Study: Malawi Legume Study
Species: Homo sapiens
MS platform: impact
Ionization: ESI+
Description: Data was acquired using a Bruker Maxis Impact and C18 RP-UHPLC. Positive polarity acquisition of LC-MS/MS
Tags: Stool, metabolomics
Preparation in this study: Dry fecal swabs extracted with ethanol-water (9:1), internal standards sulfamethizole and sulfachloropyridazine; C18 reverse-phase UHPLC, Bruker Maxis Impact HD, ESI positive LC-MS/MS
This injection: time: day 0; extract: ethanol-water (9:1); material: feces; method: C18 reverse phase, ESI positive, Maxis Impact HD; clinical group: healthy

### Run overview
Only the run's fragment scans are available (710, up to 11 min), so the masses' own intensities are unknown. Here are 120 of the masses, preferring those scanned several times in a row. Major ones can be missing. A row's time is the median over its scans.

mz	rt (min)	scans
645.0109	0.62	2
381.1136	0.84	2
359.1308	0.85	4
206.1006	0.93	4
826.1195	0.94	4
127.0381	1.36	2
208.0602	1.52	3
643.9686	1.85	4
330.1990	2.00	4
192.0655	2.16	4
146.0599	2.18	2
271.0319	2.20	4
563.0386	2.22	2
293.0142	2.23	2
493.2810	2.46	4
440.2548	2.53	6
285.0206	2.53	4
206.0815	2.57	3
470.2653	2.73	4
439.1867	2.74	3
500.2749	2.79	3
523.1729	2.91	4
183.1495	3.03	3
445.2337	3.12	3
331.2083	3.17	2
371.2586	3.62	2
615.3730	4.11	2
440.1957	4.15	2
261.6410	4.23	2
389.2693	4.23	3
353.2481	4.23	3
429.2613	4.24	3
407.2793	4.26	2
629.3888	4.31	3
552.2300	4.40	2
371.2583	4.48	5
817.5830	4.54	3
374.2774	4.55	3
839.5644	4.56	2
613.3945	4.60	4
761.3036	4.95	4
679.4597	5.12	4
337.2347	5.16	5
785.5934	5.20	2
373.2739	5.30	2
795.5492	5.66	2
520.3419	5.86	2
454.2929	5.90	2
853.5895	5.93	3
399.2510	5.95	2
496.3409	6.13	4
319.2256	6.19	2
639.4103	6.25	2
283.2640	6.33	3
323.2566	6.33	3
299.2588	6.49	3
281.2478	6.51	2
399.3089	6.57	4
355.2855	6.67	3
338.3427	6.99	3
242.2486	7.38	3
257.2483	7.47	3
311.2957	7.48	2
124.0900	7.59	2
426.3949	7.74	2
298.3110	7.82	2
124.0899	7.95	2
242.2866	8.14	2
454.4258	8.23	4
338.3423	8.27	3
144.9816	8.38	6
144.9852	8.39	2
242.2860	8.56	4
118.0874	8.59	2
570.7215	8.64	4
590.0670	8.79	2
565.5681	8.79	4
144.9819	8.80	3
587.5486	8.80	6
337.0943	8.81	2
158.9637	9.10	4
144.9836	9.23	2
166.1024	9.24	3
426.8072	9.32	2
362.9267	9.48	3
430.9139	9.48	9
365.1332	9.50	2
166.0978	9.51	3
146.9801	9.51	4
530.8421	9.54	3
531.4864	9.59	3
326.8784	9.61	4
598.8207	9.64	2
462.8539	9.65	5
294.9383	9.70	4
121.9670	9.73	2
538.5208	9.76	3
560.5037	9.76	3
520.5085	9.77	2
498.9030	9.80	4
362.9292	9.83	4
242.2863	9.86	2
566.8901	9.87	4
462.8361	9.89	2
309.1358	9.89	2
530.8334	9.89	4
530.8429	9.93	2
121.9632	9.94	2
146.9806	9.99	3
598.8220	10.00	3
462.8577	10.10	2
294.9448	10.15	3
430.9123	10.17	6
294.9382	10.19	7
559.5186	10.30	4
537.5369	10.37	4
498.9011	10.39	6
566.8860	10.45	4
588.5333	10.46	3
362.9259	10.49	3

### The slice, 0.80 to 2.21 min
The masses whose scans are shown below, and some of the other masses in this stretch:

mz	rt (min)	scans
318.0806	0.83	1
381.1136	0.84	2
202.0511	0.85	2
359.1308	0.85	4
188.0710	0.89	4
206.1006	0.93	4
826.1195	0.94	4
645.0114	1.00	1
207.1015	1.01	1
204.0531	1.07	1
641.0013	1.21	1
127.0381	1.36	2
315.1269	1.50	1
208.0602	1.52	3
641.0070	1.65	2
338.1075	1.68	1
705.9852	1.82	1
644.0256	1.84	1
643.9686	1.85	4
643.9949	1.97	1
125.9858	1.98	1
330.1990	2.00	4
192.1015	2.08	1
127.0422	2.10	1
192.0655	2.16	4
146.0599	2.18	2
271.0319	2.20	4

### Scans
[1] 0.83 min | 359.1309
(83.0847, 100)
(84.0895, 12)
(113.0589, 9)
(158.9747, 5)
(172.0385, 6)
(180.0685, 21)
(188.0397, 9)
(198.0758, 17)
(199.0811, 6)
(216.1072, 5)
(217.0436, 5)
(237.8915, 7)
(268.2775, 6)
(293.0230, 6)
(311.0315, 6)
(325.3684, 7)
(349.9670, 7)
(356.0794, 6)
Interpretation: Best ion formula, uncertain: C12H27N2O6S2+. Another ion of the same compound would help confirm this.
Fragment ions:
- 198.0758 C9H12NO4+
- 180.0685 C6H14NO3S+
- 172.0385 C10H6NO2+
- 158.9747 C5H3O4S+
- 113.0589 C6H9O2+
- 83.0847 C6H11+

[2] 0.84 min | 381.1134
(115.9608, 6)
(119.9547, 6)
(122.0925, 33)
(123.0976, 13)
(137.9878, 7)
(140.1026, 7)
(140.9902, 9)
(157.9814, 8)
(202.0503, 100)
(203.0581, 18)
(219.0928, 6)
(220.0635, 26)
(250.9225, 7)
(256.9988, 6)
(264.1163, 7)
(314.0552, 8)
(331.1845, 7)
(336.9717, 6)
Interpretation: Best ion formula, uncertain: C17H21N2O6S+.
Fragment ions:
- 220.0635 C8H14NO4S+
- 219.0928 C15H11N2+
- 202.0503 C11H8NO3+

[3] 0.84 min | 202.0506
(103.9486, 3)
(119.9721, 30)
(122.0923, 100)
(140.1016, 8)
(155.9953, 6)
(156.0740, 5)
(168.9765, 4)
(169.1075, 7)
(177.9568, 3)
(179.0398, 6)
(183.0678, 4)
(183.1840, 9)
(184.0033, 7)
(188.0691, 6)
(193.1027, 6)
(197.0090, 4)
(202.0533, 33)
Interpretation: The ion is C6H13NNaO3S+. A better scan would help confirm this. Some main peaks are unassigned, so the spectrum may be mixed.

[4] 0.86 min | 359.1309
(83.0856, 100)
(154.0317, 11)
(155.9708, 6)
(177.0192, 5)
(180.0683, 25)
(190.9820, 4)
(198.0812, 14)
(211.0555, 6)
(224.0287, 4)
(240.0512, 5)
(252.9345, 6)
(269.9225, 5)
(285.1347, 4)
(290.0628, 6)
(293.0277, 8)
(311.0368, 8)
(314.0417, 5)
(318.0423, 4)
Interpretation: Best ion formula, uncertain: C12H27N2O6S2+. Another ion of the same compound would help confirm this.
Fragment ions:
- 285.1347 C11H25O6S+
- 240.0512 C11H14NOS2+
- 211.0555 C6H15N2O2S2+
- 198.0812 C6H16NO4S+
- 190.9820 C6H7O3S2+
- 180.0683 C6H14NO3S+
- 177.0192 C9H5O4+
- 154.0317 C7H8NOS+
- 83.0856 C6H11+

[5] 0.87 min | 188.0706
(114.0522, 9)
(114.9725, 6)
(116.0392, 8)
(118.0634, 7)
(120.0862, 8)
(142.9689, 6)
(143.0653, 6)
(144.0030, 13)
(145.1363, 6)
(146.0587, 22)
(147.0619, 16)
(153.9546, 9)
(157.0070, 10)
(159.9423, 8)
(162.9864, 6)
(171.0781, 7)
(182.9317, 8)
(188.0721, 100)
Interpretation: Best ion formula, uncertain: C11H10NO2+.

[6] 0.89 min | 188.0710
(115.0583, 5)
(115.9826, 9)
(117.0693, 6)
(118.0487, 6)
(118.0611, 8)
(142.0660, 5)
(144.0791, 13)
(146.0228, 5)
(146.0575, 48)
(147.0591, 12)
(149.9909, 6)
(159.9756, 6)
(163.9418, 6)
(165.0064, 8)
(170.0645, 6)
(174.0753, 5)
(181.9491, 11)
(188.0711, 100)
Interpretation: The ion is C11H10NO2+.

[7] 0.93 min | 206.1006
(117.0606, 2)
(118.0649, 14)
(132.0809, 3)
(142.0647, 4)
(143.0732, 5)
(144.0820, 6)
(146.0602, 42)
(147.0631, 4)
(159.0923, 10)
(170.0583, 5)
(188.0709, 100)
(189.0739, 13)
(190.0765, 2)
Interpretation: Small ions: 144.0820 C10H10N+, 118.0649 C8H8N+. No formula scored well. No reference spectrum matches.

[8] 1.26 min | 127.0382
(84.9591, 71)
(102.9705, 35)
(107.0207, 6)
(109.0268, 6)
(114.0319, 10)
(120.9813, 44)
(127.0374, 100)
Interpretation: Reads as inorganic or metal-containing ion.

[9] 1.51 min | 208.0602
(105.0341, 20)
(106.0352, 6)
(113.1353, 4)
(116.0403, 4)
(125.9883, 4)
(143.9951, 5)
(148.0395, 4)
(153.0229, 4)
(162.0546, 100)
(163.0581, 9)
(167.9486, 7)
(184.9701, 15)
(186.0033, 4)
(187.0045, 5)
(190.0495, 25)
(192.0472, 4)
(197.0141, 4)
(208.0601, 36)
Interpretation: Ion C10H10NO4+, likely [M+H]+ of C10H9NO4; structure open. A better scan would help confirm this.
Fragment ions:
- 208.0601 C10H10NO4+ precursor
- 190.0495 C10H8NO3+
- 162.0546 C9H8NO2+
- 148.0395 C8H6NO2+
- 105.0341 C7H5O+

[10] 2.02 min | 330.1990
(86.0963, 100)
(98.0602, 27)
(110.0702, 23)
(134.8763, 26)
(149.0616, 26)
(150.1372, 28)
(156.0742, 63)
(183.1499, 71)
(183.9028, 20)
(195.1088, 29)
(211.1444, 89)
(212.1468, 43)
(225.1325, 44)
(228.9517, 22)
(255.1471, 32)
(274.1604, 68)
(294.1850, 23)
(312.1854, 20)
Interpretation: Neutral losses: C6H12O6 to 150.1372. Small ions: 86.0963 C5H12N+. Possible markers: 86.0963 (leucine or isoleucine immonium). No formula scored well. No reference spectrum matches.

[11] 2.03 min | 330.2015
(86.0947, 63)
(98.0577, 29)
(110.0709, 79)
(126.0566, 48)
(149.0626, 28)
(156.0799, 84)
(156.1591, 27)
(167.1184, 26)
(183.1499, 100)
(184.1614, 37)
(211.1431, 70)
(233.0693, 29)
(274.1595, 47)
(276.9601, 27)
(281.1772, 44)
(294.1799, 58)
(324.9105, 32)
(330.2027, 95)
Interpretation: Neutral losses: 2 H2O to 294.1799. Candidate ion formulas, none certain: C15H28N3O5+ 0.19. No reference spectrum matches.

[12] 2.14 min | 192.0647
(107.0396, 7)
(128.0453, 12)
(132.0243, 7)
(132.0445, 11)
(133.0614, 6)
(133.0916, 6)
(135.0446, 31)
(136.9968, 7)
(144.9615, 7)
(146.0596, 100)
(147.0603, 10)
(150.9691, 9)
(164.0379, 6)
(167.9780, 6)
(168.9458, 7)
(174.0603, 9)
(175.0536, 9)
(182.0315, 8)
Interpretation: Ion C10H10NO3+, likely [M+H]+ of C10H9NO3; structure open.
Fragment ions:
- 146.0596 C9H8NO+
- 135.0446 C8H7O2+
- 132.0445 C8H6NO+
Chance of each structure for C10H9NO3 [M+H]+:
- (2-oxo-2,3-dihydro-1H-indol-3-yl)acetic acid, O=C(O)CC1C(O)=Nc2ccccc21 (0.26)
- other (0.74)

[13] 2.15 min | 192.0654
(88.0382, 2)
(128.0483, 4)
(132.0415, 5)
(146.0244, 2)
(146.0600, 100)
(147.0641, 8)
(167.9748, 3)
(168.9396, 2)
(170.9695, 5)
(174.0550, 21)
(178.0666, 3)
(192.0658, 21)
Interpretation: Likely (2-oxo-2,3-dihydro-1H-indol-3-yl)acetic acid, O=C(O)CC1C(O)=Nc2ccccc21 (C10H9NO3, [M+H]+). Class: Indoles and derivatives.
Fragment ions:
- 192.0658 C10H10NO3+ precursor
- 174.0550 C10H8NO2+
- 146.0600 C9H8NO+
- 128.0483 C9H6N+
Chance of each structure for C10H9NO3 [M+H]+:
- (2-oxo-2,3-dihydro-1H-indol-3-yl)acetic acid, O=C(O)CC1C(O)=Nc2ccccc21 (0.78)
- 4-hydroxy-1,2-dihydroquinoline-2-carboxylic acid, O=C(O)C1C=C(O)c2ccccc2N1 (0.03)
- other (0.19)

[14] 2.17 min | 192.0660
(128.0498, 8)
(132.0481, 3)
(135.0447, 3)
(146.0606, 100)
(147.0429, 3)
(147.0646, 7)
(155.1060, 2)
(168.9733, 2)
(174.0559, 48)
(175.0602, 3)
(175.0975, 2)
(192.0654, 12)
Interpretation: Likely (2-oxo-2,3-dihydro-1H-indol-3-yl)acetic acid, O=C(O)CC1C(O)=Nc2ccccc21 (C10H9NO3, [M+H]+). Class: Indoles and derivatives.
Fragment ions:
- 192.0654 C10H10NO3+ precursor
- 174.0559 C10H8NO2+
- 146.0606 C9H8NO+
- 128.0498 C9H6N+
Chance of each structure for C10H9NO3 [M+H]+:
- (2-oxo-2,3-dihydro-1H-indol-3-yl)acetic acid, O=C(O)CC1C(O)=Nc2ccccc21 (0.78)
- 4-hydroxy-1,2-dihydroquinoline-2-carboxylic acid, O=C(O)C1C=C(O)c2ccccc2N1 (0.03)
- other (0.19)

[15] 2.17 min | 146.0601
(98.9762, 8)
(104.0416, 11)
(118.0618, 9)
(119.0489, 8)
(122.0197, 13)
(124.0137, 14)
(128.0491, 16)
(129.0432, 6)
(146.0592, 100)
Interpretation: The ion is C9H8NO+. May be an in-source fragment.

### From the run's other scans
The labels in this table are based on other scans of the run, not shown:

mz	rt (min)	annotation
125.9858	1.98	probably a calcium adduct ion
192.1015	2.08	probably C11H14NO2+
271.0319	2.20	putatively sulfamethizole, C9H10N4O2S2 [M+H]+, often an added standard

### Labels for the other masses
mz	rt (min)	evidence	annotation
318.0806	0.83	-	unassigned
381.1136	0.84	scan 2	tentatively C17H21N2O6S+
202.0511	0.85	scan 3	probably C6H13NNaO3S+ (the spectrum may be mixed)
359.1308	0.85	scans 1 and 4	tentatively C12H27N2O6S2+
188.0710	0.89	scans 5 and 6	tentatively C11H10NO2+
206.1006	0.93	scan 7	unassigned
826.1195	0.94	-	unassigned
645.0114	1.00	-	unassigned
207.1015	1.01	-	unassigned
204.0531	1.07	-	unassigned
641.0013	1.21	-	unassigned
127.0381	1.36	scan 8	probably an inorganic or metal-containing ion
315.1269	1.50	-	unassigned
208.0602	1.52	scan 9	probably C10H9NO4 [M+H]+
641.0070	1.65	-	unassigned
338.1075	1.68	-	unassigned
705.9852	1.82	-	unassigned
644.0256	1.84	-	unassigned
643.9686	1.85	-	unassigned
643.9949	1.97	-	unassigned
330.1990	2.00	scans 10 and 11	unassigned
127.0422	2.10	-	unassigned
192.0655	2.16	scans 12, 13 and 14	likely (2-oxo-2,3-dihydro-1H-indol-3-yl)acetic acid, C10H9NO3 [M+H]+
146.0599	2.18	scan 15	probably C9H8NO+